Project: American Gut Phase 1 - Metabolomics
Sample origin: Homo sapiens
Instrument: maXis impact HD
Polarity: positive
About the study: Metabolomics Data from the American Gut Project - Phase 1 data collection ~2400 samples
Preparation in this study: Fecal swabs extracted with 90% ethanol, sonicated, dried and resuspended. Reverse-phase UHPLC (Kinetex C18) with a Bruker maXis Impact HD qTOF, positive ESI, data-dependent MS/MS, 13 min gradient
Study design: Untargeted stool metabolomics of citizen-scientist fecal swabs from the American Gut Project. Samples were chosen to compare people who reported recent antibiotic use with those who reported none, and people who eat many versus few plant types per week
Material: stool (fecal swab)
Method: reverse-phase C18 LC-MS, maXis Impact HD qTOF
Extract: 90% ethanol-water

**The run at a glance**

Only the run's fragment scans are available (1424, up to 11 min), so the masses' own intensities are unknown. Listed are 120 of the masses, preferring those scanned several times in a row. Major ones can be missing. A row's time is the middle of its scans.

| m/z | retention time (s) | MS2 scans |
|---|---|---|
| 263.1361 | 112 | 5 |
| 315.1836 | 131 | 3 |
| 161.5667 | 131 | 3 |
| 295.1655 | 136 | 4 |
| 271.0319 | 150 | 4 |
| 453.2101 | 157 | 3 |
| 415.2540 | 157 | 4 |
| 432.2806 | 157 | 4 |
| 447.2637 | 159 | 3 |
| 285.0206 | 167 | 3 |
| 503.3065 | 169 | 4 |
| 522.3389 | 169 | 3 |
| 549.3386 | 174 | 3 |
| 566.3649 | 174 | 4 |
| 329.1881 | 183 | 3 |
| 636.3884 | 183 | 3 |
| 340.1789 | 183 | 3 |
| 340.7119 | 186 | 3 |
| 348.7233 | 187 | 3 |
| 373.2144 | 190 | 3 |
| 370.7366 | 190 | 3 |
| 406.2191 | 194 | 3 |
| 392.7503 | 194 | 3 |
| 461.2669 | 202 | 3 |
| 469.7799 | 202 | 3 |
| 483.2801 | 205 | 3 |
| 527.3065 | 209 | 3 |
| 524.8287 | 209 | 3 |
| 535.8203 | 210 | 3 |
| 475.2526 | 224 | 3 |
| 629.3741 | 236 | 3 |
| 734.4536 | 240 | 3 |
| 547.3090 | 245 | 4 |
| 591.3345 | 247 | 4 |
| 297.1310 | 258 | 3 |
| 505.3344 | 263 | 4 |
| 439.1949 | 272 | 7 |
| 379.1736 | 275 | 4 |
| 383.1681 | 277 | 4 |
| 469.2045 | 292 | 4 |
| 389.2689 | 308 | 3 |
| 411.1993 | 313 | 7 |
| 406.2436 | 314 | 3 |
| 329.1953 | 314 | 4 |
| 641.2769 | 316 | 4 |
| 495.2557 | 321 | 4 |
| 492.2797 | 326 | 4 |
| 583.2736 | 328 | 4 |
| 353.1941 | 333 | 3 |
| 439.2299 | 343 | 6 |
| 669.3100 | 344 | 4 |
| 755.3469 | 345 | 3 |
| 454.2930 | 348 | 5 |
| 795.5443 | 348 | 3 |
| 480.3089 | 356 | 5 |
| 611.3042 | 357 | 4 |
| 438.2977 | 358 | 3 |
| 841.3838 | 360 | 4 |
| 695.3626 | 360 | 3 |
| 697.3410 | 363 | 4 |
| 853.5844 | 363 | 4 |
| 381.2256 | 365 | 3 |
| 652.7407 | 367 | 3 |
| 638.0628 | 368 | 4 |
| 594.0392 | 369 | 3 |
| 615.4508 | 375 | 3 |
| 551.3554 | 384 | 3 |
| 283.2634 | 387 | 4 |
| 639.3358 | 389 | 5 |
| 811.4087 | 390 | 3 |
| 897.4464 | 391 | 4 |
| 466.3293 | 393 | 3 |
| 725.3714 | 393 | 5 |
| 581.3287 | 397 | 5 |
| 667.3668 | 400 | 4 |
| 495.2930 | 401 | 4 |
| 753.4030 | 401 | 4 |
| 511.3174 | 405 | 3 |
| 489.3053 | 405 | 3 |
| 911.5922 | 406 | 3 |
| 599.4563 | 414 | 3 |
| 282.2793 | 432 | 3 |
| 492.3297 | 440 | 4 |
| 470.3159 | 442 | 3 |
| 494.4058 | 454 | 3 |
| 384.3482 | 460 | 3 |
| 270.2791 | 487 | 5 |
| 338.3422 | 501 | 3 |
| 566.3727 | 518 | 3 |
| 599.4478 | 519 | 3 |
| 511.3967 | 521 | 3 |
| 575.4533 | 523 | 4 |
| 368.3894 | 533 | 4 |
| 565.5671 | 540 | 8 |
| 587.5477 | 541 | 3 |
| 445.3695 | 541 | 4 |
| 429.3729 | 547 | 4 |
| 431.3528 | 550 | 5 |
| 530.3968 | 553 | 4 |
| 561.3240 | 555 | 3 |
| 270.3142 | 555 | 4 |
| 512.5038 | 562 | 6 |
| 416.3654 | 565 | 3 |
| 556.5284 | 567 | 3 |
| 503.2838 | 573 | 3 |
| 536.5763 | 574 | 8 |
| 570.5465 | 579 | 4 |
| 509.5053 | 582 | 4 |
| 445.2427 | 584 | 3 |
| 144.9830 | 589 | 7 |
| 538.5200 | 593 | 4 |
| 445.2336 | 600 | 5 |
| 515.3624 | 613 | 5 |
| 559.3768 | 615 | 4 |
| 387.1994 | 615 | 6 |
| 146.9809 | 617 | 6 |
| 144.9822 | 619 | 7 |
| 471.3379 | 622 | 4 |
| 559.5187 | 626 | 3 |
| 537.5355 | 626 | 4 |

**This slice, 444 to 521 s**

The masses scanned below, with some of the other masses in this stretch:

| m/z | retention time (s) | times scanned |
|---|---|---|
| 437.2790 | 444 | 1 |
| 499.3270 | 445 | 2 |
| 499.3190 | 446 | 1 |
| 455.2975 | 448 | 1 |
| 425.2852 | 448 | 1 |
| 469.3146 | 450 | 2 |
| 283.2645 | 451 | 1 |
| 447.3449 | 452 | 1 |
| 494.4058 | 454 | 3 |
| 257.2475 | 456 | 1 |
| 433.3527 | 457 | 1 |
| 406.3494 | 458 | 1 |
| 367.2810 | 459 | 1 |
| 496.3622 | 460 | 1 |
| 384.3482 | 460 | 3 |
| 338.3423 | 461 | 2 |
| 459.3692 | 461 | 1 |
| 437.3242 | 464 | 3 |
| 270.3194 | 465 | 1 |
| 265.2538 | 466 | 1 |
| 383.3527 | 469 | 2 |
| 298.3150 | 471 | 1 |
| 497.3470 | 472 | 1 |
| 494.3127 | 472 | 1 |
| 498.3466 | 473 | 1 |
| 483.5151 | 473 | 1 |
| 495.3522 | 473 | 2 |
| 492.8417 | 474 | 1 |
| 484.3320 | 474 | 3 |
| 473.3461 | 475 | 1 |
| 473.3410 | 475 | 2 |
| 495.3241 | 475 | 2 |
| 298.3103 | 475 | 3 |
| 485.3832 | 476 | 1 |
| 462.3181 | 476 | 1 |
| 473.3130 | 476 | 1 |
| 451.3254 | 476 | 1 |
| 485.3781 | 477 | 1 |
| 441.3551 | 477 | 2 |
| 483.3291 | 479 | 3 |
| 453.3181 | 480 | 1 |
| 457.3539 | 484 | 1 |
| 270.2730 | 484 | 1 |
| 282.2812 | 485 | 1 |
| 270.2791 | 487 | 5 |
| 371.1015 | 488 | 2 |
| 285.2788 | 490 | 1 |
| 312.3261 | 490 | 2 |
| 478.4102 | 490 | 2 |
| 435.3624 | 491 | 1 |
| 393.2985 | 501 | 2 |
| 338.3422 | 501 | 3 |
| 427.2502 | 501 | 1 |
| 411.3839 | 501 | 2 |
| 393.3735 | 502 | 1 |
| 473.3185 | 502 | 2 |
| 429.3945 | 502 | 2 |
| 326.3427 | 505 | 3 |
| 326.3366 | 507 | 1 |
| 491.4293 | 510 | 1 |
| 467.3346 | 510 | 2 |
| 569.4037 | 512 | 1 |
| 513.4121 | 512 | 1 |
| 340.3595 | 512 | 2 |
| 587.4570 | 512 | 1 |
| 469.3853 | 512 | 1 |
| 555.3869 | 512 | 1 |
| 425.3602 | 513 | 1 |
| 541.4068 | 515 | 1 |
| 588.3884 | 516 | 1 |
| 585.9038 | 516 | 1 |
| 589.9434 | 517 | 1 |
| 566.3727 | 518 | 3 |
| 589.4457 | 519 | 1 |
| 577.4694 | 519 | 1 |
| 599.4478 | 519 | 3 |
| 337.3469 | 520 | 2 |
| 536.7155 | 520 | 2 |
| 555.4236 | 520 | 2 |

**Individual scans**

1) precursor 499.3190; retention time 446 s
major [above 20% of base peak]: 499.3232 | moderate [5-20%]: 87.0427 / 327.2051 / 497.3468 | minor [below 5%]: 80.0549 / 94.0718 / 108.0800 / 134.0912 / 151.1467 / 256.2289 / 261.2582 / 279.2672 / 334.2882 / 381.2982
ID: Low-mass fragments fit 108.0800 C7H10N+.

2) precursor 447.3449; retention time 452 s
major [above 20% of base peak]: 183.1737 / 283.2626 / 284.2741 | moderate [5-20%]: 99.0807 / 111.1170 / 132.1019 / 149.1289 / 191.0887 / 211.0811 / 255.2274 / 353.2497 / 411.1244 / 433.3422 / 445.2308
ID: Low-mass fragments fit 132.1019 C6H14NO2+, 111.1170 C8H15+, 99.0807 C6H11O+.

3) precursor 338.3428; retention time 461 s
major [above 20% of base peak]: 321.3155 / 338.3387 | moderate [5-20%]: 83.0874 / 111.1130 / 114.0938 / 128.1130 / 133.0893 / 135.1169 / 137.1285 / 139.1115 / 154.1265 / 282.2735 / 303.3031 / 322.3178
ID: Probably FA 22:1 amide, C22H43NO, as [M+H]+.

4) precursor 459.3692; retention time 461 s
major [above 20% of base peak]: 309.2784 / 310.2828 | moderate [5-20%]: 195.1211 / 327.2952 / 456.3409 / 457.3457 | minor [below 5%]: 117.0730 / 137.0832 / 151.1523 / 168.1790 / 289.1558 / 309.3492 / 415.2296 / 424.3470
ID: Likely formula C26H50O6 ([M+H]+, ion C26H51O6+). (p = 0.78)

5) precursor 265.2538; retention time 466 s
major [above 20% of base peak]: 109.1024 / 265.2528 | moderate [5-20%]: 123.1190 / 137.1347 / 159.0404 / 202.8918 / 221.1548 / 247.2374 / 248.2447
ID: Ion formula C18H33O+; adduct and structure open. A better scan would help confirm this.

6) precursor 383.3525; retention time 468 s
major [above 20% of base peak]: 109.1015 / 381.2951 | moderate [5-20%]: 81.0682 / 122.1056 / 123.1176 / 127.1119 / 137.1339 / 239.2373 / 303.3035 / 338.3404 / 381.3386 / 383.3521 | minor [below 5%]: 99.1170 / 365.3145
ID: Likely formula C24H46O3 ([M+H]+, ion C24H47O3+). (p = 0.86)

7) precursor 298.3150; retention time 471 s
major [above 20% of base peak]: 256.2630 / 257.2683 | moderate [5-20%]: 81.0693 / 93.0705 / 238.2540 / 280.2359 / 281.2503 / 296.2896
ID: Low-mass fragments fit 93.0705 C7H9+, 81.0693 C6H9+.

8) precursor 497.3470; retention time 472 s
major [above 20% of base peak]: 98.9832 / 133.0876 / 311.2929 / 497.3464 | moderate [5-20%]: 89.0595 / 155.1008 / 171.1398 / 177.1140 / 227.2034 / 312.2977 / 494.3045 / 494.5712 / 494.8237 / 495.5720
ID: Best ion formula, uncertain: C28H49O7+.

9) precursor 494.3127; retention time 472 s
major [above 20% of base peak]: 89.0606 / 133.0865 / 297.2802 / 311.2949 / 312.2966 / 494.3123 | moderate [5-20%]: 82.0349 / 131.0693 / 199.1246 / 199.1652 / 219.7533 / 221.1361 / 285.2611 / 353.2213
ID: Low-mass fragments fit 133.0865 C6H13O3+. Possible markers: 133.0865 (polyethylene glycol unit).

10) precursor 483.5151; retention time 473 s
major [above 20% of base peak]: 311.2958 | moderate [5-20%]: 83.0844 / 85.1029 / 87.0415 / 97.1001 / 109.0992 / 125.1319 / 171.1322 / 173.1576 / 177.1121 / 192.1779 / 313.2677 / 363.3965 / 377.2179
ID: Low-mass fragments fit 125.1319 C9H17+, 97.1001 C7H13+, 83.0844 C6H11+.

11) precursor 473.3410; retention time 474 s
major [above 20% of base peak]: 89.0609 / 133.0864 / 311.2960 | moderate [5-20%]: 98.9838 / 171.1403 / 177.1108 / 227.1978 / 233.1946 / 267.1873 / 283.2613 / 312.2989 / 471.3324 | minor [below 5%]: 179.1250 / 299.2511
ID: Best ion formula, uncertain: C31H46NaO2+. A better scan would help confirm this.

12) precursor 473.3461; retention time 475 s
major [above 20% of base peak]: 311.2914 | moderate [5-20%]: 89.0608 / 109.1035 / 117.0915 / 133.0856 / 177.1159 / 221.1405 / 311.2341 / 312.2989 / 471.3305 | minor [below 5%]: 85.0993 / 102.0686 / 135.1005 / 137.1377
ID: Best ion formula, uncertain: C26H49O7+. A better scan would help confirm this. Much of the strong signal is not assigned to this ion.

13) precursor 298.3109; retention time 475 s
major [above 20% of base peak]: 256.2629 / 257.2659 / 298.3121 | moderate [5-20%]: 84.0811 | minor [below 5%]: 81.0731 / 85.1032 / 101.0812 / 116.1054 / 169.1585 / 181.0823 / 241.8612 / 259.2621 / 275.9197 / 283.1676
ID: Neutral losses: C3H6 to 256.2629. Low-mass fragments fit 84.0811 C5H10N+.

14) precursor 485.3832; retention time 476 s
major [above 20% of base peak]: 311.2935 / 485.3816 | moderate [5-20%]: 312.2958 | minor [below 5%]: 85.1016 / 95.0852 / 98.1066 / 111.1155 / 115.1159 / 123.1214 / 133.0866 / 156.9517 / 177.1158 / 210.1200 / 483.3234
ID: Best ion formula, uncertain: C28H53O6+. (p = 0.83).
Ranked candidates for C28H52O6 [M+H]+:
C=C(C)C(=O)OCCOCCOCCOC(=O)CCCCCCCCCCCCCCCCC 0.19
(2,4-dihydroxy-2-methyl-3-oxopentanoyl) docosanoate, CCCCCCCCCCCCCCCCCCCCCC(=O)OC(=O)C(C)(O)C(=O)C(C)O 0.03
not listed 0.78

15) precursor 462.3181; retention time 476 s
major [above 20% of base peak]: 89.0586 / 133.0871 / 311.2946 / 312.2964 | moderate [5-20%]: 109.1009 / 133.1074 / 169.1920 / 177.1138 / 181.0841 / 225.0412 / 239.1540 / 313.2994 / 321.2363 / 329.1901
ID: Best ion formula, uncertain: C27H44NO5+. A better scan would help confirm this.

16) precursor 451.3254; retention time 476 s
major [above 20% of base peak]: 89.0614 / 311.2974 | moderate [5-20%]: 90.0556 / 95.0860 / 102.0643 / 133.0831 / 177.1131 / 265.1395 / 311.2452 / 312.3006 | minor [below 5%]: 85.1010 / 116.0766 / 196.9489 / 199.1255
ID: Low-mass fragments fit 95.0860 C7H11+, 90.0556 C3H8NO2+.

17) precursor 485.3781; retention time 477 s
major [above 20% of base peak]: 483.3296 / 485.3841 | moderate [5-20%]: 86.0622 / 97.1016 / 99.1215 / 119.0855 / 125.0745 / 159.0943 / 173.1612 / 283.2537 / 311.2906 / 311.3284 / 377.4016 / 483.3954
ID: Low-mass fragments fit 119.0855 C9H11+, 97.1016 C7H13+.

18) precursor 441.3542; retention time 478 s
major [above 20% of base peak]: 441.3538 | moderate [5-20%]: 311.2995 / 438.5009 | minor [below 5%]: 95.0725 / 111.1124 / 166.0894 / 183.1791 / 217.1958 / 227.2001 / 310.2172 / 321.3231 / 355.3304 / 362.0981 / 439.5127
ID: Best ion formula, uncertain: C26H49O5+. A better scan would help confirm this.

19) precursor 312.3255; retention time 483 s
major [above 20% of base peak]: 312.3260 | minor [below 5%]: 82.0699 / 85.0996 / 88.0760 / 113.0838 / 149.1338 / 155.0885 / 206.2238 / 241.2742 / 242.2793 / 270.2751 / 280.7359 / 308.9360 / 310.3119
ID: Best ion formula, uncertain: C20H42NO+.

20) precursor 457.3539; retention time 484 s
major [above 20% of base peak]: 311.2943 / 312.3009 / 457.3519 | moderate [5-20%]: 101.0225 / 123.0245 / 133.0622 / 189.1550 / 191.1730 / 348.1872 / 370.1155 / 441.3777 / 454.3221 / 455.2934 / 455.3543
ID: Best ion formula, uncertain: C26H49O6+. A better scan would help confirm this. (p = 0.81)

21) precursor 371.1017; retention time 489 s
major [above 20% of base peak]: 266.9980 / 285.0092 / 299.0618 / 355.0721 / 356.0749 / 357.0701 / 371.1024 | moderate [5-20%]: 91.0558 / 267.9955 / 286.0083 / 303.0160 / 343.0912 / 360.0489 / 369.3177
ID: Likely siloxane background ion. (p = 0.95)

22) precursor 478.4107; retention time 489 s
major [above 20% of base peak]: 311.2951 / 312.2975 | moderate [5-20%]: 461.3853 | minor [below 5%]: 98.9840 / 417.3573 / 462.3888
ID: Ion formula C26H56NO6+; adduct and structure open. Much of the strong signal is not assigned to this ion.

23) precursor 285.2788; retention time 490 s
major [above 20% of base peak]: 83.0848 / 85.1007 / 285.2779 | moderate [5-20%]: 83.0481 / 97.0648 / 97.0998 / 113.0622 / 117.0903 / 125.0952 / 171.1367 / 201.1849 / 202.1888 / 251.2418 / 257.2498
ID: [M+H]+ of C18H36O2; a weak lead is ethyl hexadecanoate, CCCCCCCCCCCCCCCC(=O)OCC or something close to it.

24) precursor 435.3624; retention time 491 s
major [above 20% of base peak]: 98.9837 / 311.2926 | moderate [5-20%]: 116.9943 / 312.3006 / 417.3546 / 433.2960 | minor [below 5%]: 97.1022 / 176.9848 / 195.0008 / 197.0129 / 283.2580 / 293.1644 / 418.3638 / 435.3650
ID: Best ion formula, uncertain: C24H52O4P+. (p = 0.61).
Ranked candidates for C24H51O4P [M+H]+:
didodecyl hydrogen phosphate, CCCCCCCCCCCCOP(=O)(O)OCCCCCCCCCCCC 0.49
not listed 0.51

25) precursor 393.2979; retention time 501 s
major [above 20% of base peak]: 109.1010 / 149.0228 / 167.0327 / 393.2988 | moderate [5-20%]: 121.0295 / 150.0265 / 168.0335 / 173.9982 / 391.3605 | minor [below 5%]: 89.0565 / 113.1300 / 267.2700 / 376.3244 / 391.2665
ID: Best ion formula, uncertain: C24H41O4+. A better scan would help confirm this. (p = 0.69).
Ranked candidates for C24H40O4 [M+H]+:
Muqubilin, CC(=CCCC1(C)CCC(C(C)C(=O)O)OO1)CCC1=C(C)CCCC1(C)C 0.23
C=C1CCCC2C1(C)CCC(C)C2(C)CCC1(C)CCC(C(C)C(=O)O)OO1 0.10
diacarperoxide D, CC1=C(CCC2(C)CCC(C(C)C(=O)O)OO2)C2(C)CCCC(C)(C)C2CC1 0.03
not listed 0.64

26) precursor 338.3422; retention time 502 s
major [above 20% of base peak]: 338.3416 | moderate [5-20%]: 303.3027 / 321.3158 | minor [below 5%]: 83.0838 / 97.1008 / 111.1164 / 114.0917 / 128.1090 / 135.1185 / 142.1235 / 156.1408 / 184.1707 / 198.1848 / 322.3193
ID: Tentatively the lipid FA 22:1 amide (C22H43NO, [M+H]+). (p = 0.50)

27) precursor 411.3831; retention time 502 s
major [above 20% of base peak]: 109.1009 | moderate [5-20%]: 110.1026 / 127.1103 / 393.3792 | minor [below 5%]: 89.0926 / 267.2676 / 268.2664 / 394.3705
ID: Best ion formula, uncertain: C26H51O3+. A better scan would help confirm this. (p = 0.84)

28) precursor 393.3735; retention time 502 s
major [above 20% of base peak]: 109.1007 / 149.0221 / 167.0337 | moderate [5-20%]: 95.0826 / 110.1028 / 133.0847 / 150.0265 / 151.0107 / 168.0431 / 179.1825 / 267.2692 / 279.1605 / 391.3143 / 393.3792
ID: Best ion formula, uncertain: C26H49O2+. A better scan would help confirm this. Much of the strong signal is not assigned to this ion.

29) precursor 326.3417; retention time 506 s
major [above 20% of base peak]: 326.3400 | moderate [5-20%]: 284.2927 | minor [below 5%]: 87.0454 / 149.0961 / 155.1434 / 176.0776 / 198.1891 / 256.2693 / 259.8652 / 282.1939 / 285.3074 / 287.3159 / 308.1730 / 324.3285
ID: Best ion formula, uncertain: C21H44NO+.

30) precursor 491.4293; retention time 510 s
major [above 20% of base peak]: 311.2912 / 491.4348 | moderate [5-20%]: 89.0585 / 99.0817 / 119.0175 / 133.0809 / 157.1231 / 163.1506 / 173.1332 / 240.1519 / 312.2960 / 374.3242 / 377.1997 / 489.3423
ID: Best ion formula, uncertain: C28H59O6+. A better scan would help confirm this. Much of the strong signal is not assigned to this ion.

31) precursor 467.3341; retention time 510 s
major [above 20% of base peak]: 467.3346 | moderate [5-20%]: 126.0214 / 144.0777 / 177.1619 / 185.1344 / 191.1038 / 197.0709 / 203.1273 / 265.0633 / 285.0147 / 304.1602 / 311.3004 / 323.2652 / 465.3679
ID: Best ion formula, uncertain: C25H48NaO6+. Another ion of the same compound would help confirm this.

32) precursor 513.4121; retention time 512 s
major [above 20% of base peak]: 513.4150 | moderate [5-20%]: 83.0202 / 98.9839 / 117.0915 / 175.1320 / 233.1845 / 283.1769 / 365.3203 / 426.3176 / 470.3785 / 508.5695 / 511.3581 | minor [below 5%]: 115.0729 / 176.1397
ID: Best ion formula, uncertain: C28H58NaO6+. Another ion of the same compound would help confirm this.

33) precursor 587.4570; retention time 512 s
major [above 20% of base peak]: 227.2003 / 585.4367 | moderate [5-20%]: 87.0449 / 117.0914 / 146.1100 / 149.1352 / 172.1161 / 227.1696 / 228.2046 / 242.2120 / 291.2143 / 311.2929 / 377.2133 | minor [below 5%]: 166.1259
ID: Low-mass fragments fit 117.0914 C6H13O2+, 87.0449 C4H7O2+.

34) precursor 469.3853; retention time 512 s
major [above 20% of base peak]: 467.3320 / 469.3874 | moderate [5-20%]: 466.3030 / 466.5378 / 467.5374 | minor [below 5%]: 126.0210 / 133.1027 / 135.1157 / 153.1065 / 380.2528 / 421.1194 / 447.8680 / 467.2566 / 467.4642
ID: Best ion formula, uncertain: C26H54NaO5+. Another ion of the same compound would help confirm this.

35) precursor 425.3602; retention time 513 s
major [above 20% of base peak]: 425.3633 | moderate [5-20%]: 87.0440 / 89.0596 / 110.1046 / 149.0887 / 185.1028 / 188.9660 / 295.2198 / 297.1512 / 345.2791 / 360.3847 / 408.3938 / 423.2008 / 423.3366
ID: Best ion formula, uncertain: C26H49O4+. A better scan would help confirm this.

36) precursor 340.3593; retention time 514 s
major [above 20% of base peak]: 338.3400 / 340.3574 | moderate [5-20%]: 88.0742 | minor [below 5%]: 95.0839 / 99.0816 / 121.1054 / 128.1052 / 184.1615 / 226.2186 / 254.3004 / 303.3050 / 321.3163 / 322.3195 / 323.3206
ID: Best ion formula, uncertain: C22H46NO+. A better scan would help confirm this.

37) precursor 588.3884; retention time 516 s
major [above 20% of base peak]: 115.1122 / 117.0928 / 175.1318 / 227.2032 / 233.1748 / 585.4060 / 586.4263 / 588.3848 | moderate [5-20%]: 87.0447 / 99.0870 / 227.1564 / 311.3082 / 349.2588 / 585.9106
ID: Best ion formula, uncertain: C34H54NO7+. A better scan would help confirm this.

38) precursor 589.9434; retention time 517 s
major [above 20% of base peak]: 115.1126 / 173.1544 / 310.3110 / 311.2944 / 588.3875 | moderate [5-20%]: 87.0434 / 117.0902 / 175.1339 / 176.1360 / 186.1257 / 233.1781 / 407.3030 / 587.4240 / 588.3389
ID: Low-mass fragments fit 87.0434 C4H7O2+.

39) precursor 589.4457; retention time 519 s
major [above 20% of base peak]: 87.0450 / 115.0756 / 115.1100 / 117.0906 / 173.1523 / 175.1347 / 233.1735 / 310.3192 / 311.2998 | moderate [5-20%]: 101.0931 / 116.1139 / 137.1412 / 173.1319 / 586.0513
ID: Best ion formula, uncertain: C36H61O6+. A better scan would help confirm this.

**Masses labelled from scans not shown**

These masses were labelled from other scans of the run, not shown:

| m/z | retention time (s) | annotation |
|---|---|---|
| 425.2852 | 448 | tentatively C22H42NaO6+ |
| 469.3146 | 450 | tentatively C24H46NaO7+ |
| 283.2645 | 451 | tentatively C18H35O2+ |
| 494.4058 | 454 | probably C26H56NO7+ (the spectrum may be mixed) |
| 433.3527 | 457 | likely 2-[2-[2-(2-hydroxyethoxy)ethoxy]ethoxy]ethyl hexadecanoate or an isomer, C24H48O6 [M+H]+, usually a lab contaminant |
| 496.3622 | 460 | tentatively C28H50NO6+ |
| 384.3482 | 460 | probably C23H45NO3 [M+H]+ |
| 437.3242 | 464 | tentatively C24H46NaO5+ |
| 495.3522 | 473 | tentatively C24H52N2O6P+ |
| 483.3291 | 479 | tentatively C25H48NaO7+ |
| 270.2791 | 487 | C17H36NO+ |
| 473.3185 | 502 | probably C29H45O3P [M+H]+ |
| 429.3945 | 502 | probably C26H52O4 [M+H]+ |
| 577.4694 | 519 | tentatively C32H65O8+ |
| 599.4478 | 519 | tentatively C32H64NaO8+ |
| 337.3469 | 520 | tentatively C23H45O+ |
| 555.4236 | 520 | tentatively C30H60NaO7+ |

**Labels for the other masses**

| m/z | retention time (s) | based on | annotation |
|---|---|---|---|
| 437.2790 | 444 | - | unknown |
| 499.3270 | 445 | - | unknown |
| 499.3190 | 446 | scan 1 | unknown |
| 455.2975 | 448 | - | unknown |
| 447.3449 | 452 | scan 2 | unknown |
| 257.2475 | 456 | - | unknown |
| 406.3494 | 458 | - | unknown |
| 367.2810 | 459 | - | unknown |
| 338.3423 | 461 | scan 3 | likely FA 22:1 amide, C22H43NO [M+H]+, usually a lab contaminant |
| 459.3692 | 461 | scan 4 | probably C26H50O6 [M+H]+ |
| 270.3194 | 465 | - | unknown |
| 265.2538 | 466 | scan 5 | probably C18H33O+ |
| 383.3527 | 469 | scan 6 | probably C24H46O3 [M+H]+ |
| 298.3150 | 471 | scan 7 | unknown |
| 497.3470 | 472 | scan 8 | tentatively C28H49O7+ |
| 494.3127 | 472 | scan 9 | unknown |
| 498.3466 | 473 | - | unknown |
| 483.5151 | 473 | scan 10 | unknown |
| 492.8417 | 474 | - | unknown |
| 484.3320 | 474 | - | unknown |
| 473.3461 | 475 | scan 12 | tentatively C26H49O7+ (the spectrum may be mixed) |
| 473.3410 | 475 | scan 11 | tentatively C31H46NaO2+ |
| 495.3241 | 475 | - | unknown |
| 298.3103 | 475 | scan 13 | unknown |
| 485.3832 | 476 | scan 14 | tentatively C28H53O6+ |
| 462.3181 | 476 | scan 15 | tentatively C27H44NO5+ |
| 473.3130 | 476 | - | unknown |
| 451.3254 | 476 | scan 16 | unknown |
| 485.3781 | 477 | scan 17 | unknown |
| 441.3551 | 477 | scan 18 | tentatively C26H49O5+ |
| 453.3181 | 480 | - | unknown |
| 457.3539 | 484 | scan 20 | tentatively C26H49O6+ |
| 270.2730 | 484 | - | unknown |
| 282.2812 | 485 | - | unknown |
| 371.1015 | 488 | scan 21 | probably a siloxane background ion |
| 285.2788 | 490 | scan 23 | tentatively ethyl hexadecanoate or an isomer, C18H36O2 [M+H]+ |
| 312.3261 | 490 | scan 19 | tentatively C20H42NO+ |
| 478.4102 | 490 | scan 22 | probably C26H56NO6+ (the spectrum may be mixed) |
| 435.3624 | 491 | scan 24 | tentatively C24H52O4P+ |
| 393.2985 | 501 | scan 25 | tentatively C24H41O4+ |
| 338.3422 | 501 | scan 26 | tentatively FA 22:1 amide, C22H43NO [M+H]+, usually a lab contaminant |
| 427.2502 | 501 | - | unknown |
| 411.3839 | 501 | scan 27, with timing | probably [M+H-H2O]+ of the molecule that gives 429.3945 (C26H52O4) |
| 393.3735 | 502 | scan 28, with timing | probably [M+H-2H2O]+ of the molecule that gives 429.3945 (C26H52O4) |
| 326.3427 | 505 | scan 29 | tentatively C21H44NO+ |
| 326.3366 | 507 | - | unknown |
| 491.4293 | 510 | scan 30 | tentatively C28H59O6+ (the spectrum may be mixed) |
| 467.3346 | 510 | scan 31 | tentatively C25H48NaO6+ |
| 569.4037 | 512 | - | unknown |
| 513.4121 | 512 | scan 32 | tentatively C28H58NaO6+ |
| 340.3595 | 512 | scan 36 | tentatively C22H46NO+ |
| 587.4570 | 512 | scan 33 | unknown |
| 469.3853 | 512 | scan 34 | tentatively C26H54NaO5+ |
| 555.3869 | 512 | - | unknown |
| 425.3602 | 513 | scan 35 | tentatively C26H49O4+ |
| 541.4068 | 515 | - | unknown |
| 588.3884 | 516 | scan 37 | tentatively C34H54NO7+ |
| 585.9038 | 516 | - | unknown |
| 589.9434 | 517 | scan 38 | unknown |
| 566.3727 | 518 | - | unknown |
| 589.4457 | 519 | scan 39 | tentatively C36H61O6+ |
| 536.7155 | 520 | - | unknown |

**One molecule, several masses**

- At 502 s, 3 masses probably come from one molecule, C26H52O4: 429.3945 [M+H]+, 411.3839 [M+H-H2O]+ and 393.3735 [M+H-2H2O]+.